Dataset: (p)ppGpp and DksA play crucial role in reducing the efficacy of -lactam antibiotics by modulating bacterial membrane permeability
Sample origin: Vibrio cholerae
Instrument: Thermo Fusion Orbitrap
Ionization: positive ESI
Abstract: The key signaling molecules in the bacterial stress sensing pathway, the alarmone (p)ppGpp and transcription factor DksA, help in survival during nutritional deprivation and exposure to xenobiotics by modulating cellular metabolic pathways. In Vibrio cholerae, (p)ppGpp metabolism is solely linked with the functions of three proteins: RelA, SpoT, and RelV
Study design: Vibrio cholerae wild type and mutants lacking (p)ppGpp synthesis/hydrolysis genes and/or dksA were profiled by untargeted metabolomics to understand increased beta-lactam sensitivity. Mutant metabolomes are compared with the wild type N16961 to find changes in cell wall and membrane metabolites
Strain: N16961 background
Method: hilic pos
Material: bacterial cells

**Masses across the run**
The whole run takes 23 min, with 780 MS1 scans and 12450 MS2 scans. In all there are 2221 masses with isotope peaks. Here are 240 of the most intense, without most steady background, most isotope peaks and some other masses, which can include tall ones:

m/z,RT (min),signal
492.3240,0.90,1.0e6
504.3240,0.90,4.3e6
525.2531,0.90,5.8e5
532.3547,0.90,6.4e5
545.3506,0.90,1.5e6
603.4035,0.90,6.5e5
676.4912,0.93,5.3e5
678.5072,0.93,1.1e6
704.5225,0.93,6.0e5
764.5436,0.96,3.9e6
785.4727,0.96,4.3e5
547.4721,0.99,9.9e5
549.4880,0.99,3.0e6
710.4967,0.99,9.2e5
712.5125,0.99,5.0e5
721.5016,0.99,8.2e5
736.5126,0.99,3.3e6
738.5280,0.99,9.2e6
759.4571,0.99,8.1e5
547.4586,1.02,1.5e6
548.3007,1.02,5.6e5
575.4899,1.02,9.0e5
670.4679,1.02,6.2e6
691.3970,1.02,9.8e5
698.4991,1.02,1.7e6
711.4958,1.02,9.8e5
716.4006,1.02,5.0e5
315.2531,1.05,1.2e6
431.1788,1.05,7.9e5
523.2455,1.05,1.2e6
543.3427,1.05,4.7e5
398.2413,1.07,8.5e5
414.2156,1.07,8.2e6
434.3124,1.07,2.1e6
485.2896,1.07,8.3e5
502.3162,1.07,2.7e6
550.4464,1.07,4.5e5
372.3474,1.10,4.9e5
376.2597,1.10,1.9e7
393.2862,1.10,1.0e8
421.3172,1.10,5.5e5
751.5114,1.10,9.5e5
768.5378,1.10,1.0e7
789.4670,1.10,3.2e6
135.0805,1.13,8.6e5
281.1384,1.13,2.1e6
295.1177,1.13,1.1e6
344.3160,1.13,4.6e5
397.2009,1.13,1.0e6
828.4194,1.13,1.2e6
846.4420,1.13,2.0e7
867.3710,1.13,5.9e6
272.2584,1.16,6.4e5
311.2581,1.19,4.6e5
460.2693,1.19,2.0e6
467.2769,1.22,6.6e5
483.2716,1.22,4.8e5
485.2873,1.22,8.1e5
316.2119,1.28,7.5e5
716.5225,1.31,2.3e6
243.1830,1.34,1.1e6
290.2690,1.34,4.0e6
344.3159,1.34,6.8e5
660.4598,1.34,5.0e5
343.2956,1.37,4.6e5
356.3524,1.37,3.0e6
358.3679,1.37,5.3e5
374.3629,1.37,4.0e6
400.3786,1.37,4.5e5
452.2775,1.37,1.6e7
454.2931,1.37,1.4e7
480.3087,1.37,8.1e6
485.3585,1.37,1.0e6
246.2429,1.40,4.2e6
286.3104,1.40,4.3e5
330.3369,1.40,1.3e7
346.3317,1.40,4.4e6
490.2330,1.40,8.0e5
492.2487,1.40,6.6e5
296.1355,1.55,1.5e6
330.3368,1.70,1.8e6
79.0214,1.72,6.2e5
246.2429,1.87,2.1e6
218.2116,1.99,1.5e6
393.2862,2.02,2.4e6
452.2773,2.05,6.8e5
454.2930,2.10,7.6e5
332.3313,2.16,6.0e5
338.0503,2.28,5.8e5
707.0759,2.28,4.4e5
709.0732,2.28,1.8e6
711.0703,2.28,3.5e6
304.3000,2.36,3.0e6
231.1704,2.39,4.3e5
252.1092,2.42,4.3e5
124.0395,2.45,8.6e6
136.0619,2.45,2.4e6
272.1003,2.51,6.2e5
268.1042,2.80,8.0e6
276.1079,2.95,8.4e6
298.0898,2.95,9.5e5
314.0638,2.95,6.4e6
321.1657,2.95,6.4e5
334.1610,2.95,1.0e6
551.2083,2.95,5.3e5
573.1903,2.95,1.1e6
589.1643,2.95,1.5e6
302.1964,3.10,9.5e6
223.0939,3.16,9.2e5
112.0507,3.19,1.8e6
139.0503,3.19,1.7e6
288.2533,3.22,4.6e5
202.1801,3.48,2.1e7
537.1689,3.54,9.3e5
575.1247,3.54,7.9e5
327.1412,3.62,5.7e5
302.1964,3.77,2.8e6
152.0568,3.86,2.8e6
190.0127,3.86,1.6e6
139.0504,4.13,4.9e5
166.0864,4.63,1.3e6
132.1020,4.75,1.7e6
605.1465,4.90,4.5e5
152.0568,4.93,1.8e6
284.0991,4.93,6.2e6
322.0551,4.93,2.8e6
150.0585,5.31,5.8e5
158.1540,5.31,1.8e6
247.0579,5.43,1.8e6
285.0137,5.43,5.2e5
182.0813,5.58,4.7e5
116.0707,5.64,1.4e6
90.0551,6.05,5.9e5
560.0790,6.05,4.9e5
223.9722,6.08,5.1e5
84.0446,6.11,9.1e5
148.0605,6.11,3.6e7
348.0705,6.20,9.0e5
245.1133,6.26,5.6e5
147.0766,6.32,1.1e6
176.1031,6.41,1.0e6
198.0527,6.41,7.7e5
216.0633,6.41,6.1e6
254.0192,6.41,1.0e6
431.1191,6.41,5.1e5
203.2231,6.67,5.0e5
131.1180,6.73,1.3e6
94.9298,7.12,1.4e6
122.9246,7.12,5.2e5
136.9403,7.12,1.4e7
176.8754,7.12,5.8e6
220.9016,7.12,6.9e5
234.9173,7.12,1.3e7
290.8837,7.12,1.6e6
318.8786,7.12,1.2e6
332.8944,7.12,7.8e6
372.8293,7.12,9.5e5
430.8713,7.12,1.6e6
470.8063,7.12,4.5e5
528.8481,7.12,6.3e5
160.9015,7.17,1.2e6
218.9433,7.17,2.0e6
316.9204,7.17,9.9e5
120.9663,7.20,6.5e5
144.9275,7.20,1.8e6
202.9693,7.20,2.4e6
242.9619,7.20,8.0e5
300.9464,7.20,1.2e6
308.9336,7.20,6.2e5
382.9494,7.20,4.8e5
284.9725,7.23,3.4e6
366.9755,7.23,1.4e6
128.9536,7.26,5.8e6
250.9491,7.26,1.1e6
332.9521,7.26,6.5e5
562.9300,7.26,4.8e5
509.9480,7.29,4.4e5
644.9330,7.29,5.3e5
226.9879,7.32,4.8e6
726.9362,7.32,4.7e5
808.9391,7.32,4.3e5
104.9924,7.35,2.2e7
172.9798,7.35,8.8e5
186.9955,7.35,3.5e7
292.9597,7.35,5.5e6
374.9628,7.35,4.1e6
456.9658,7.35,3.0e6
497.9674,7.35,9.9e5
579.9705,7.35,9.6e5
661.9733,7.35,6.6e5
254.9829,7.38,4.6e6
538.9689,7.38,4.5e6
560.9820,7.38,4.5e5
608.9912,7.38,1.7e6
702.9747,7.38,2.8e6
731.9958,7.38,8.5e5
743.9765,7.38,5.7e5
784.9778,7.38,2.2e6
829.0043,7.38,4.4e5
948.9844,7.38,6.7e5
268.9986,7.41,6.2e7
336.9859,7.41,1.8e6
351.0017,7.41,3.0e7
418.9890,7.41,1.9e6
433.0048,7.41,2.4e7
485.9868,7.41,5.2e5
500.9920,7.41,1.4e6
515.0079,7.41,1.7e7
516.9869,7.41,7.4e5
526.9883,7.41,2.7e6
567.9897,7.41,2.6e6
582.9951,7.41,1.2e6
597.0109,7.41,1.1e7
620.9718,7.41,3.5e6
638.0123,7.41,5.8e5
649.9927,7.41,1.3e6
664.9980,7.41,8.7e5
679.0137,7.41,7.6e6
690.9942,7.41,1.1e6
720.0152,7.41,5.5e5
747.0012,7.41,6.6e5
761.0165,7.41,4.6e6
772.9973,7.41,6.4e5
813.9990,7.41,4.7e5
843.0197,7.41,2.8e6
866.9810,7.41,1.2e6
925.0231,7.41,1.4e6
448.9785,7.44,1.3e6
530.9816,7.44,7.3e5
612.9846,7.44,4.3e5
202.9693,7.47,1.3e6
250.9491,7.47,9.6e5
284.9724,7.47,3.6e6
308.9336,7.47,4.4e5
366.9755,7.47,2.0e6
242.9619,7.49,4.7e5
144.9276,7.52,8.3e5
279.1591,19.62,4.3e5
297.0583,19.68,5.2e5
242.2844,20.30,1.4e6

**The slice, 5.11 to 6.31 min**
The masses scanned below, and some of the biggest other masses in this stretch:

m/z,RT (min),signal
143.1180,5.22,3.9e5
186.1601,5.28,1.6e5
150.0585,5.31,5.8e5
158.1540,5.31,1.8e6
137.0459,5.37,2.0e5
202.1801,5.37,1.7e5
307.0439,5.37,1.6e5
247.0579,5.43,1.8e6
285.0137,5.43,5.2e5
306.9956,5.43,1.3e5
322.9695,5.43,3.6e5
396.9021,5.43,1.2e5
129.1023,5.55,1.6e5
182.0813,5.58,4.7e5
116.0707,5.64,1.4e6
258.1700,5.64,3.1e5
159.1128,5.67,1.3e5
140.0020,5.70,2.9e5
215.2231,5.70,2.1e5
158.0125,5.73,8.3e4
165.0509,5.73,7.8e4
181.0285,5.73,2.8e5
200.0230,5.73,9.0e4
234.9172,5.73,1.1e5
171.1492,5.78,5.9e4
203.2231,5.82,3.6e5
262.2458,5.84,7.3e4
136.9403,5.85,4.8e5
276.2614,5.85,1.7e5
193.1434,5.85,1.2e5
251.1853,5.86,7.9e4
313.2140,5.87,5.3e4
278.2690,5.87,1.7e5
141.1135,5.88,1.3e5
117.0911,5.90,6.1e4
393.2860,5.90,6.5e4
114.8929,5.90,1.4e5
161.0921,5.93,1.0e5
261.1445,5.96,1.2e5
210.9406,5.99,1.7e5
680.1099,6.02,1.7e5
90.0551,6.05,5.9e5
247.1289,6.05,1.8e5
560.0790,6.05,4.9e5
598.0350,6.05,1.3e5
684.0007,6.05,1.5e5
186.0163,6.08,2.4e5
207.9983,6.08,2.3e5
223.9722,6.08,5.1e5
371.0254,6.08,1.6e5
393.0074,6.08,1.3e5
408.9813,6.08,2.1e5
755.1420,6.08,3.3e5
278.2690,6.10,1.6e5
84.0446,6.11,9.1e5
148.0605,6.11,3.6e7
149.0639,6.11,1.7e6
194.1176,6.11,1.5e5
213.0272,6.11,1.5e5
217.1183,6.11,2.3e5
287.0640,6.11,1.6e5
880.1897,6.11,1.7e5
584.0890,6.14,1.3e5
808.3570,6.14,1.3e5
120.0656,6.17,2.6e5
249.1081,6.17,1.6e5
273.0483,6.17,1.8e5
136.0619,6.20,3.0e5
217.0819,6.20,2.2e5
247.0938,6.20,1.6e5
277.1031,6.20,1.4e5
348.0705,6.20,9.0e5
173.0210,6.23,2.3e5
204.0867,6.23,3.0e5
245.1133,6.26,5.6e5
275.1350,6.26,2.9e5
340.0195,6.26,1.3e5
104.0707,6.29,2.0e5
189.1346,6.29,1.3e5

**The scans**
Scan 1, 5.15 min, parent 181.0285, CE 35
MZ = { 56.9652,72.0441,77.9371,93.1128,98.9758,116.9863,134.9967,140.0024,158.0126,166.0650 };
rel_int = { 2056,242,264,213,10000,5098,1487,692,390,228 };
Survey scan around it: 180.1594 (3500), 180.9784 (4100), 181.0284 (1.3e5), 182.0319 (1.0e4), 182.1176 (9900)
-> Likely inorganic or metal-containing ion.

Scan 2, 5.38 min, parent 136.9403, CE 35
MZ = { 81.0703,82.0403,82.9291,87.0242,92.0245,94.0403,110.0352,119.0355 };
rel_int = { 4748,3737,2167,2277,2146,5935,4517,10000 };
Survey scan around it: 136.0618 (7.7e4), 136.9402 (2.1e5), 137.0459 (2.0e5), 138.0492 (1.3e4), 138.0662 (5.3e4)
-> Formula: undetermined. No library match. The spectrum may be mixed.

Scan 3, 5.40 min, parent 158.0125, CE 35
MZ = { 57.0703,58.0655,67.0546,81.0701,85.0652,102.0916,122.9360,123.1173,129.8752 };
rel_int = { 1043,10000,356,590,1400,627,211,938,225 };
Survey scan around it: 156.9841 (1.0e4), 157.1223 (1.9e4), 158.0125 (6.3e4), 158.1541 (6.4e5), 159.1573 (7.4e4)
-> Formula: undetermined. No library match. The spectrum may be mixed.

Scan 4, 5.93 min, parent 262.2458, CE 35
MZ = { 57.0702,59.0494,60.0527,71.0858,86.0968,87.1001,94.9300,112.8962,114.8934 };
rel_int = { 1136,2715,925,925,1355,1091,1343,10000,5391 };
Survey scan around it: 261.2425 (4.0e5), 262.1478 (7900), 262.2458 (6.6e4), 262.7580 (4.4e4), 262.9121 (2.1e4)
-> Formula: undetermined. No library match. The spectrum may be mixed.

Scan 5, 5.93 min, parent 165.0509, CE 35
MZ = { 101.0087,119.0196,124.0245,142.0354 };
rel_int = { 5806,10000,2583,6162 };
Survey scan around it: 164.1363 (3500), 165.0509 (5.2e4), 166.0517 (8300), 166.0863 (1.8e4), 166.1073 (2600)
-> Likely magnesium adduct ion: MgC6H9N2O2+.

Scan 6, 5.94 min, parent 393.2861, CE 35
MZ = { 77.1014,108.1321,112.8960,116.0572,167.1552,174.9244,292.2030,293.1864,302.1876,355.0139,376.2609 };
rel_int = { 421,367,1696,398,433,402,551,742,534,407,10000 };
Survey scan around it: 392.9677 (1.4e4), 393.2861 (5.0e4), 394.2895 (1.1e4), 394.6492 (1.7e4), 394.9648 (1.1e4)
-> Tentatively CC(C)(C)C(=O)Nc1cc(NC(=O)C(C)(C)C)cc(NC(=O)C(C)(C)C)c1 or a related isomer (C21H33N3O3, [M+NH4]+). Likely class: Benzene and substituted derivatives.
Peak formulas, by exact mass:
- m/z 376.2609 C21H34N3O3+ (NH3 lost)
- m/z 293.1864 C16H25N2O3+ (C5H12N2 lost)
- m/z 292.2030 C16H26N3O2+ (C5H11NO lost)
- m/z 167.1552 C10H19N2+
Possible structures for C21H33N3O3 [M+NH4]+ (probability):
- CC(C)(C)C(=O)Nc1cc(NC(=O)C(C)(C)C)cc(NC(=O)C(C)(C)C)c1, p=36%
- none of these, p=64%

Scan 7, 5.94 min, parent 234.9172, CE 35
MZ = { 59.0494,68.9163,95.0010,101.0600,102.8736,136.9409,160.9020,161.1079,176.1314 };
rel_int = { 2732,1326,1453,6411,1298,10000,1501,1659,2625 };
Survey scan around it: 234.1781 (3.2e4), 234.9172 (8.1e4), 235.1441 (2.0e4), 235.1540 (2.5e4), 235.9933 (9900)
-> Mass differences fit H3PO4 to 136.9409. Formula: undetermined. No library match. The spectrum may be mixed.

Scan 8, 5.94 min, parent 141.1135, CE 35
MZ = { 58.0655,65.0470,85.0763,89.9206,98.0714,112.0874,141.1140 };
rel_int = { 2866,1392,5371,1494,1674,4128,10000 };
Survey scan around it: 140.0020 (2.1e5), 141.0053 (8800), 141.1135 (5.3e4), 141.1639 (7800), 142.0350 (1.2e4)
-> [M+H]+ of C6H12N4, probably Methenamine, C1N2CN3CN1CN(C2)C3. Likely class: Diazinanes.
Peak formulas, by exact mass:
- m/z 141.1140 precursor
- m/z 112.0874 C5H10N3+ (CH3N lost)
- m/z 98.0714 C4H8N3+ (C2H5N lost)
- m/z 85.0763 C4H9N2+ (C2H4N2 lost)
- m/z 58.0655 C3H8N+ (C3H5N3 lost)
Possible structures for C6H12N4 [M+H]+ (probability):
- Methenamine, C1N2CN3CN1CN(C2)C3, p=87%
- none of these, p=13%

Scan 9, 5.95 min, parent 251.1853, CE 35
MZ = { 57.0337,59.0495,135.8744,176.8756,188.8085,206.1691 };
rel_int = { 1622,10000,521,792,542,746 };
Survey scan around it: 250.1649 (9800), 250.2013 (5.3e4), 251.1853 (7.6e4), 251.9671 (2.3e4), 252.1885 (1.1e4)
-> [M+H]+ of C12H26O5; best candidate, uncertain: Tetrapropylene glycol, CC(O)COC(C)COC(C)COC(C)CO. Likely class: Organooxygen compounds.
Peak formulas, by exact mass:
- m/z 59.0495 C3H7O+ (C9H20O4 lost)
- m/z 57.0337 C3H5O+
Possible structures for C12H26O5 [M+H]+ (probability):
- Tetrapropylene glycol, CC(O)COC(C)COC(C)COC(C)CO, p=52%
- CC(O)COC(C)COCC(C)OCC(C)O, p=6%
- 1-[2-[2-(2-hydroxypropoxy)propoxy]propoxy]propan-2-ol, CC(O)COCC(C)OCC(C)OCC(C)O, p=5%
- CC(O)COCC(C)OC(C)COCC(C)O, p=5%
- 3-[3-[3-(3-hydroxypropoxy)propoxy]propoxy]propan-1-ol, OCCCOCCCOCCCOCCCO, p=5%
- none of these, p=27%

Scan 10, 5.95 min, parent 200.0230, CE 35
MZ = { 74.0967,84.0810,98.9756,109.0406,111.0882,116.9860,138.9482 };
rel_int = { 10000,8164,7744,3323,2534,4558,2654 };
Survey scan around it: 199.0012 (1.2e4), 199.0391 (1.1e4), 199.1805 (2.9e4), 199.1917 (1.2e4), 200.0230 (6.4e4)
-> Likely inorganic or metal-containing ion. A better scan would help confirm this.

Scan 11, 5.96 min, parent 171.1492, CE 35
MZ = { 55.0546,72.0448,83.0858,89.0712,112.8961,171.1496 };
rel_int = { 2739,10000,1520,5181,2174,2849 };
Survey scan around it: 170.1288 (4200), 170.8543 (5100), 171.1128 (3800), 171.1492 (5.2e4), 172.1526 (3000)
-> [M+H]+ of C9H18N2O; best candidate, uncertain: 3-Cyclohexyl-1,1-dimethylurea, CN(C)C(=O)NC1CCCCC1.
Peak formulas, by exact mass:
- m/z 171.1496 precursor
- m/z 89.0712 C3H9N2O+ (C6H10 lost)
- m/z 83.0858 C6H11+ (C3H8N2O lost)
- m/z 72.0448 C3H6NO+ (C6H13N lost)
- m/z 55.0546 C4H7+ (C5H12N2O lost)
Possible structures for C9H18N2O [M+H]+ (probability):
- 3-Cyclohexyl-1,1-dimethylurea, CN(C)C(=O)NC1CCCCC1, p=60%
- N,N,4,4,6-pentamethyl-5,6-dihydro-1,3-oxazin-2-amine, CC1CC(C)(C)N=C(N(C)C)O1, p=5%
- none of these, p=35%

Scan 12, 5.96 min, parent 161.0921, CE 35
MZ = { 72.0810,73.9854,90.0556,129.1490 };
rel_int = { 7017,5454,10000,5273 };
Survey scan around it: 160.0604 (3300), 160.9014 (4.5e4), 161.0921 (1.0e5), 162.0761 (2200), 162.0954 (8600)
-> C6H13N2O3+; most likely C6H12N2O3 as [M+H]+. No structure assigned. Likely class: Carboxylic acids and derivatives.
Peak formulas, by exact mass:
- m/z 90.0556 C3H8NO2+ (C3H5NO lost)
- m/z 72.0810 C4H10N+ (C2H3NO3 lost)
Possible structures for C6H12N2O3 [M+H]+ (probability):
- alanyl-L-alanine, CC(N)C(=O)NC(C)C(=O)O, p=14%
- CCCN(CC(=O)OC)N=O (in silico), p=7%
- N-carbamoyl-valine, CC(C)C(NC(N)=O)C(=O)O, p=6%
- none of these, p=73%

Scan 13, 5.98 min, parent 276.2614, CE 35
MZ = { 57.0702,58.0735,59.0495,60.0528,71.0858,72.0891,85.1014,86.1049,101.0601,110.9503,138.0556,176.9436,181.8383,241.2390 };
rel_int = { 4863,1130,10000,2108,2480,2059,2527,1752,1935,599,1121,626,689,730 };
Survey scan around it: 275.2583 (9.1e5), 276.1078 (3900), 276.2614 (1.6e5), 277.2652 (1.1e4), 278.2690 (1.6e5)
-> C16H35O3+; most likely C16H34O3 as [M+H]+. No structure assigned. What was isolated is the M+1 isotope of that ion.

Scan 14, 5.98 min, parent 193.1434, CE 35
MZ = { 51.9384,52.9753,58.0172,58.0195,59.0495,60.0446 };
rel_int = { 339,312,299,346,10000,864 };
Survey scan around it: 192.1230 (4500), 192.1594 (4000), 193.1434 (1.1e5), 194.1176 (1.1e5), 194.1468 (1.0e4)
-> Tentative composition C9H21O4+.
Peak formulas, by exact mass:
- m/z 59.0495 C3H7O+ (C6H14O3 lost)

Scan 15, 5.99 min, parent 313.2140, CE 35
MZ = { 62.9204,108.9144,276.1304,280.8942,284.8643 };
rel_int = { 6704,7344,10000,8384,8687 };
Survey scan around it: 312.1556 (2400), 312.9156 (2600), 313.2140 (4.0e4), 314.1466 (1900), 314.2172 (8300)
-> Composition C16H34KO3+; not identified further. This ion alone may not settle the call. Some main peaks are unassigned, so the spectrum may be mixed.

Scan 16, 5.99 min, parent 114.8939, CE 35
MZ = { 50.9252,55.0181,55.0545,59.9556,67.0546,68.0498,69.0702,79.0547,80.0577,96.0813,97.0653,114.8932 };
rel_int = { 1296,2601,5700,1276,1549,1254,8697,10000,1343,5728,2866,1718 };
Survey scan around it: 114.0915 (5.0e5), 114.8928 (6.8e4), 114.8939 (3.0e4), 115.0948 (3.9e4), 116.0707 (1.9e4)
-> Formula: undetermined. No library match. The spectrum may be mixed.

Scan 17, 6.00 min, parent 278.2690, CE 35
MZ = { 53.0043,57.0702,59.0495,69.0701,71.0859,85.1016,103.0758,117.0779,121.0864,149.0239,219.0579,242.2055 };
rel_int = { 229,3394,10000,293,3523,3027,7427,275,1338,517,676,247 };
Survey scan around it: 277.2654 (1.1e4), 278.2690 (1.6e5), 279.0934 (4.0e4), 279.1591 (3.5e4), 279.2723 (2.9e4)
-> Tentatively 1-[2-(2-methoxyethoxy)ethoxy]decane, CCCCCCCCCCOCCOCCOC or a related isomer (C15H32O3, [M+NH4]+). Likely class: Organooxygen compounds.
Peak formulas, by exact mass:
- m/z 121.0864 C5H13O3+ (C10H23N lost)
- m/z 103.0758 C5H11O2+
- m/z 85.1016 C6H13+
- m/z 71.0859 C5H11+
- m/z 59.0495 C3H7O+
- m/z 57.0702 C4H9+

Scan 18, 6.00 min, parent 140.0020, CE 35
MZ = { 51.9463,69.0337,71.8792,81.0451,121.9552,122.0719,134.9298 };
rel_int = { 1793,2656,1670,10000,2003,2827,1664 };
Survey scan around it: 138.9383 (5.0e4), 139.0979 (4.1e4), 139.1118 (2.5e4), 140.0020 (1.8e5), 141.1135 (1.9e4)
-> Formula: undetermined. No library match.

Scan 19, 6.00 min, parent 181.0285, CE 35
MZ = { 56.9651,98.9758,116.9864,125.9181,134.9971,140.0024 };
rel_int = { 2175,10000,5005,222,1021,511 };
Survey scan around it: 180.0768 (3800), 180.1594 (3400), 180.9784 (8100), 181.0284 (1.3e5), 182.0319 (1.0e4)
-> Likely inorganic or metal-containing ion.

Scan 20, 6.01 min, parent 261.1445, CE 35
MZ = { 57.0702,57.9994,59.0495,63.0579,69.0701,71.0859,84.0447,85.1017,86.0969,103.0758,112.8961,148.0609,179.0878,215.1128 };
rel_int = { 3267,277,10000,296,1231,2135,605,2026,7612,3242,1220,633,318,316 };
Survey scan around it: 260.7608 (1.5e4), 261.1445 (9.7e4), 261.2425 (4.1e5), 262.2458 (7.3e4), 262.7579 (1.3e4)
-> C11H21N2O5+; most likely C11H20N2O5 as [M+H]+. No structure assigned. Likely class: Carboxylic acids and derivatives. The spectrum may be mixed.
Peak formulas, by exact mass:
- m/z 148.0609 C5H10NO4+ (C6H11NO lost)
- m/z 103.0758 C5H11O2+ (C6H10N2O3 lost)
- m/z 86.0969 C5H12N+ (C6H9NO5 lost)
- m/z 85.1017 C6H13+ (C5H8N2O5 lost)
- m/z 84.0447 C4H6NO+ (C7H15NO4 lost)
- m/z 71.0859 C5H11+ (C6H10N2O5 lost)
- m/z 69.0701 C5H9+ (C6H12N2O5 lost)
- m/z 59.0495 C3H7O+
- m/z 57.0702 C4H9+
Possible structures for C11H20N2O5 [M+H]+ (probability):
- Isoleucylglutamate, CCC(C)C(N)C(=O)NC(CCC(=O)O)C(=O)O, p=15%
- Leu-Glu, CC(C)CC(N)C(=O)NC(CCC(=O)O)C(=O)O, p=14%
- none of these, p=71%

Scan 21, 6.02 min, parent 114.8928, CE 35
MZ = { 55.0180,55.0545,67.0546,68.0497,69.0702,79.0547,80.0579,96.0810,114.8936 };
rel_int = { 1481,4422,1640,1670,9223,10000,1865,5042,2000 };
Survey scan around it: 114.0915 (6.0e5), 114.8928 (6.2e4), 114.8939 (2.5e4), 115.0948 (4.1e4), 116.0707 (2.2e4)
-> Formula: undetermined. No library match. The spectrum may be mixed.

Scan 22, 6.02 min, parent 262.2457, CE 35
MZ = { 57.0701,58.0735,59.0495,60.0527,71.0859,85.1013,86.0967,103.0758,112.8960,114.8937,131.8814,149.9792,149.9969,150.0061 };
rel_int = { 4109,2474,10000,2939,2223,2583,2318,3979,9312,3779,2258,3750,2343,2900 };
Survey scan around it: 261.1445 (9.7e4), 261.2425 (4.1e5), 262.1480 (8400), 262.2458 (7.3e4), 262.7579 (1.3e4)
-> Formula: undetermined. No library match.

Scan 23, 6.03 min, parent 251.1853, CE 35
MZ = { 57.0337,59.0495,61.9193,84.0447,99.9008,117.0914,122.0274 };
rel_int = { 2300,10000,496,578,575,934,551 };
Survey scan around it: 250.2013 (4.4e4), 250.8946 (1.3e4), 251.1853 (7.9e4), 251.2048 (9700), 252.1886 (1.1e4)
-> Tentatively Tetrapropylene glycol, CC(O)COC(C)COC(C)COC(C)CO or a related isomer (C12H26O5, [M+H]+). Likely class: Organooxygen compounds.
Peak formulas, by exact mass:
- m/z 117.0914 C6H13O2+ (C6H14O3 lost)
- m/z 59.0495 C3H7O+ (C9H20O4 lost)
- m/z 57.0337 C3H5O+
Possible structures for C12H26O5 [M+H]+ (probability):
- Tetrapropylene glycol, CC(O)COC(C)COC(C)COC(C)CO, p=38%
- CC(O)COCC(C)OC(C)COCC(C)O, p=7%
- 1-[2-[2-(2-hydroxypropoxy)propoxy]propoxy]propan-2-ol, CC(O)COCC(C)OCC(C)OCC(C)O, p=6%
- 3-[3-[3-(3-hydroxypropoxy)propoxy]propoxy]propan-1-ol, OCCCOCCCOCCCOCCCO, p=4%
- none of these, p=45%

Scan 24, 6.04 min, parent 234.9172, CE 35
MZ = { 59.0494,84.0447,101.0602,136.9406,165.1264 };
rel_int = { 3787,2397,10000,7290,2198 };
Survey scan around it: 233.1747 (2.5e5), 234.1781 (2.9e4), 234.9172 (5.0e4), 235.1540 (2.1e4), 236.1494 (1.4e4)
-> Mass differences fit H3PO4 to 136.9406. Formula: undetermined. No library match. The spectrum may be mixed.

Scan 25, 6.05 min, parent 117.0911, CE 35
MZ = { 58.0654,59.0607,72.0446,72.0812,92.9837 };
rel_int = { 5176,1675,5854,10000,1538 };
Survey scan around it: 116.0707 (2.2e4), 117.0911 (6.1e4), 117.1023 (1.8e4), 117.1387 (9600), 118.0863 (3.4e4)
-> Tentative composition C6H13O2+. May be an in-source fragment. Some main peaks are unassigned, so the spectrum may be mixed.

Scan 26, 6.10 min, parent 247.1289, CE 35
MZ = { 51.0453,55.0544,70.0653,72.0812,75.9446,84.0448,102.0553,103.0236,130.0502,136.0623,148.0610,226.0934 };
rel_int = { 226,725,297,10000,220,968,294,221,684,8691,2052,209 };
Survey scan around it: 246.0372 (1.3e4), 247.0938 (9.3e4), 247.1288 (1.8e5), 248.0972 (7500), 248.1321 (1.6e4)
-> [M+H]+ of C10H18N2O5; probably Val-Glu, CC(C)C(N)C(=O)NC(CCC(=O)O)C(=O)O or a near isomer. Likely class: Carboxylic acids and derivatives.
Peak formulas, by exact mass:
- m/z 148.0610 C5H10NO4+ (C5H9NO lost)
- m/z 130.0502 C5H8NO3+ (C5H11NO2 lost)
- m/z 84.0448 C4H6NO+ (C6H13NO4 lost)
- m/z 72.0812 C4H10N+ (C6H9NO5 lost)
- m/z 55.0544 C4H7+ (C6H12N2O5 lost)

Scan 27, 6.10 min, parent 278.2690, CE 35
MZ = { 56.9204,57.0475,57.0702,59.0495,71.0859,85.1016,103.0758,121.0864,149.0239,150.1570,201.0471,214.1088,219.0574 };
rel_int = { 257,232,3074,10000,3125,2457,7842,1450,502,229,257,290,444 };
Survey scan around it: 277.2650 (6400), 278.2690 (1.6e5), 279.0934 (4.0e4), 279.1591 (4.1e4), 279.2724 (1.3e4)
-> Tentatively 1-[2-(2-methoxyethoxy)ethoxy]decane, CCCCCCCCCCOCCOCCOC or a related isomer (C15H32O3, [M+NH4]+). Likely class: Organooxygen compounds.
Peak formulas, by exact mass:
- m/z 121.0864 C5H13O3+ (C10H23N lost)
- m/z 103.0758 C5H11O2+
- m/z 85.1016 C6H13+
- m/z 71.0859 C5H11+
- m/z 59.0495 C3H7O+
- m/z 57.0702 C4H9+

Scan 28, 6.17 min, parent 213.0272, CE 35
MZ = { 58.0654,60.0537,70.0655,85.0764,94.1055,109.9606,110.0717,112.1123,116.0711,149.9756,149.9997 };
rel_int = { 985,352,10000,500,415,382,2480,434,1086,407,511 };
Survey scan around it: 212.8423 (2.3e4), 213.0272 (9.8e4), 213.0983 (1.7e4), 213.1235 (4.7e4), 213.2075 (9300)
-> C6H10KN2O4+; most likely C6H10N2O4 as [M+K]+. No structure assigned. This ion alone may not settle the call. The spectrum may be mixed.
Peak formulas, by exact mass:
- m/z 116.0711 C5H10NO2+ (CKNO2 lost)
- m/z 85.0764 C4H9N2+ (C2HKO4 lost)
- m/z 70.0655 C4H8N+ (C2H2KNO4 lost)
- m/z 58.0654 C3H8N+ (C3H2KNO4 lost)

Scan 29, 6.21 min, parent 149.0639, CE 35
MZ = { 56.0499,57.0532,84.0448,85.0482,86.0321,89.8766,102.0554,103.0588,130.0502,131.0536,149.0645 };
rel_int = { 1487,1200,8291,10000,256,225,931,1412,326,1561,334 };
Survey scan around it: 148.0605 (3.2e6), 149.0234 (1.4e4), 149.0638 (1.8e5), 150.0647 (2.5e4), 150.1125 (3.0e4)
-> Composition C5H10NO4+; not identified further. What was isolated is the M+1 isotope of that ion.

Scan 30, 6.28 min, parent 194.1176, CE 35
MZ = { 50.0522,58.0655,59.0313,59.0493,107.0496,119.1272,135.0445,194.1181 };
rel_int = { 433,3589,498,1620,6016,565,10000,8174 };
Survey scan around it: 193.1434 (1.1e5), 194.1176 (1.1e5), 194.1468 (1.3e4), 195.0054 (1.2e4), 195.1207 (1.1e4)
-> C11H16NO2+; most likely C11H16NO2 as [M]+. No structure assigned.
Peak formulas, by exact mass:
- m/z 194.1181 precursor
- m/z 135.0445 C8H7O2+ (C3H9N lost)
- m/z 107.0496 C7H7O+ (C4H9NO lost)
- m/z 59.0493 C3H7O+ (C8H9NO lost)
- m/z 58.0655 C3H8N+ (C8H8O2 lost)
Possible structures for C11H16NO2 [M]+ (probability):
- (4-carboxyphenyl)methyl-trimethylazanium, C[N+](C)(C)Cc1ccc(C(=O)O)cc1, p=56%
- (3-carboxyphenyl)methyl-trimethylazanium, C[N+](C)(C)Cc1cccc(C(=O)O)c1, p=6%
- none of these, p=38%

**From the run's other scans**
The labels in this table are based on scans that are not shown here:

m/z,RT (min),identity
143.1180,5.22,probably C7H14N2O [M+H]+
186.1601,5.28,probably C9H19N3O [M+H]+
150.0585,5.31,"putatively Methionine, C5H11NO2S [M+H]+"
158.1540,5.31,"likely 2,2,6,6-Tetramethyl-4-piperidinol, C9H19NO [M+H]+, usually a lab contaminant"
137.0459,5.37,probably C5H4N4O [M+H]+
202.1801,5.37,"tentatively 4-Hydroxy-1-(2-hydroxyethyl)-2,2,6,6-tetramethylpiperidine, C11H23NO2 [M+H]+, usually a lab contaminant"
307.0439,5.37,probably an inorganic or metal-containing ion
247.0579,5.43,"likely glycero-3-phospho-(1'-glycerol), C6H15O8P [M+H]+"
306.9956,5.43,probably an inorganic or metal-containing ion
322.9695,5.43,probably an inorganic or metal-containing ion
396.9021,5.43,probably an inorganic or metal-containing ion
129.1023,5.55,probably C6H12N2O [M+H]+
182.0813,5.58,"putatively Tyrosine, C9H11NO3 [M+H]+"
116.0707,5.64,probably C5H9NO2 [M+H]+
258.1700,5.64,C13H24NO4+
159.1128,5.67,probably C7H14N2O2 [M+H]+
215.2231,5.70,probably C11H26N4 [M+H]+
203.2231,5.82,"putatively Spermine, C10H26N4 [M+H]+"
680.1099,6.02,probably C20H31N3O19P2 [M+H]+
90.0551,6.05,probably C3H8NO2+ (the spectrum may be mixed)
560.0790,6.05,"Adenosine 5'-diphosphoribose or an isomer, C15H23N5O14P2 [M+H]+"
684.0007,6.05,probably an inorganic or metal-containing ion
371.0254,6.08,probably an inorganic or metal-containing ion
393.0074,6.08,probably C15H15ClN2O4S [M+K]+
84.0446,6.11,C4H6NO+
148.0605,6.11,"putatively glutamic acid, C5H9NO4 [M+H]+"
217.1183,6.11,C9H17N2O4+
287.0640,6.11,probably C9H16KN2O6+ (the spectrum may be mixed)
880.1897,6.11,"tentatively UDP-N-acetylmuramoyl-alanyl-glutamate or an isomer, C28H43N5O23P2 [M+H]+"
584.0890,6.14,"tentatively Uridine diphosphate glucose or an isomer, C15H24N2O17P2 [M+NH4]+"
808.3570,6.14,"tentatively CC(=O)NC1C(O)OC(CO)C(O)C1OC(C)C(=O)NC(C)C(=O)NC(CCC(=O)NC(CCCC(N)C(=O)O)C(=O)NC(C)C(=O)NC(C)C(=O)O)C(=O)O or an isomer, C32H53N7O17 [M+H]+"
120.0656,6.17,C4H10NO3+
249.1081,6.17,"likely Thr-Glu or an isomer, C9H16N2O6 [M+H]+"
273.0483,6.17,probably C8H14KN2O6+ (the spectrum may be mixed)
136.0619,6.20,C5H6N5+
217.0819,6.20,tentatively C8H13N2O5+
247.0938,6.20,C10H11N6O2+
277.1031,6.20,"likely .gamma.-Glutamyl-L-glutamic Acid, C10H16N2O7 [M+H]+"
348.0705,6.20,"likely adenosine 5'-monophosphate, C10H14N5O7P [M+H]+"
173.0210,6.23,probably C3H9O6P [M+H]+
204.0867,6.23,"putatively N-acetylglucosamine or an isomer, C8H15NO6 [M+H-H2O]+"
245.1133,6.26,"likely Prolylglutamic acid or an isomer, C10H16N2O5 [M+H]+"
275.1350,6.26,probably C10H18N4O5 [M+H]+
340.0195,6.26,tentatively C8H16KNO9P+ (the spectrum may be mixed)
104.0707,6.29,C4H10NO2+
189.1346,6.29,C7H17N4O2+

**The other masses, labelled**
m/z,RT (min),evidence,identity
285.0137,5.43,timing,probably [M+K]+ of the molecule that gives 247.0579 (likely glycero-3-phospho-(1'-glycerol))
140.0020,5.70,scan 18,unassigned
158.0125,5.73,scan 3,unassigned
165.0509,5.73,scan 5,probably a magnesium adduct ion
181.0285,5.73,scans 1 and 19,probably an inorganic or metal-containing ion
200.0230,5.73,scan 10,probably an inorganic or metal-containing ion
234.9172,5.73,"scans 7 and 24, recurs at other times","unassigned (perhaps background, or a peak's tail)"
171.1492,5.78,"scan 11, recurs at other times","tentatively 3-Cyclohexyl-1,1-dimethylurea, C9H18N2O [M+H]+ (perhaps background, or a peak's tail)"
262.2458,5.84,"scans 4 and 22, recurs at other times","unassigned (perhaps background, or a peak's tail)"
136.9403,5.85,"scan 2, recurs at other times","unassigned (perhaps background, or a peak's tail)"
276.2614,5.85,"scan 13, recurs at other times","perhaps an isotope peak of C16H35O3+ (perhaps background, or a peak's tail)"
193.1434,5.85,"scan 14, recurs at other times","tentatively C9H21O4+ (perhaps background, or a peak's tail)"
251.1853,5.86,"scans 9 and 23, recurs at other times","tentatively Tetrapropylene glycol, C12H26O5 [M+H]+, usually a lab contaminant (perhaps background, or a peak's tail)"
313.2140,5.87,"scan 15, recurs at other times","probably C16H34KO3+ (the spectrum may be mixed) (perhaps background, or a peak's tail)"
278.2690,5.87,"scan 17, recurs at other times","tentatively 1-[2-(2-methoxyethoxy)ethoxy]decane or an isomer, C15H32O3 [M+NH4]+, usually a lab contaminant (perhaps background, or a peak's tail)"
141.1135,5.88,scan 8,"likely Methenamine, C6H12N4 [M+H]+, usually a lab contaminant"
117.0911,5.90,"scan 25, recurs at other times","tentatively C6H13O2+ (the spectrum may be mixed) (perhaps background, or a peak's tail)"
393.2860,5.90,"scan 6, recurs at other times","tentatively CC(C)(C)C(=O)Nc1cc(NC(=O)C(C)(C)C)cc(NC(=O)C(C)(C)C)c1 or an isomer, C21H33N3O3 [M+NH4]+, usually a lab contaminant (perhaps background, or a peak's tail)"
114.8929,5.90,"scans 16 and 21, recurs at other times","unassigned (perhaps background, or a peak's tail)"
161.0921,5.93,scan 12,probably C6H12N2O3 [M+H]+
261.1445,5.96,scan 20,probably C11H20N2O5 [M+H]+ (the spectrum may be mixed)
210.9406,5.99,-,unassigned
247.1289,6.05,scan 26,"likely Val-Glu or an isomer, C10H18N2O5 [M+H]+"
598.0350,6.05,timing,probably [M+K]+ of the molecule that gives 560.0790 (Adenosine 5'-diphosphoribose or an isomer)
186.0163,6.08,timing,probably [M+K]+ of the molecule that gives 148.0605 (putatively glutamic acid)
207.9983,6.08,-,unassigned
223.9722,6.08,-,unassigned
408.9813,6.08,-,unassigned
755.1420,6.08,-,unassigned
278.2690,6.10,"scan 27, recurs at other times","tentatively 1-[2-(2-methoxyethoxy)ethoxy]decane or an isomer, C15H32O3 [M+NH4]+, usually a lab contaminant (perhaps background, or a peak's tail)"
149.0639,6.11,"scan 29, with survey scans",probably an isotope peak of 148.0605
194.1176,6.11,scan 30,probably C11H16NO2 [M]+
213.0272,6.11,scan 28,probably C6H10N2O4 [M+K]+ (the spectrum may be mixed)

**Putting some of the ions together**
- At 5.43 min, 2 masses probably come from one molecule, likely glycero-3-phospho-(1'-glycerol) (C6H15O8P): 247.0579 [M+H]+ and 285.0137 [M+K]+.
- At 6.05 min, 2 masses probably come from one molecule, Adenosine 5'-diphosphoribose or an isomer (C15H23N5O14P2): 560.0790 [M+H]+ and 598.0350 [M+K]+.
- At 6.11 min, 2 masses probably come from one molecule, putatively glutamic acid (C5H9NO4): 148.0605 [M+H]+ and 186.0163 [M+K]+.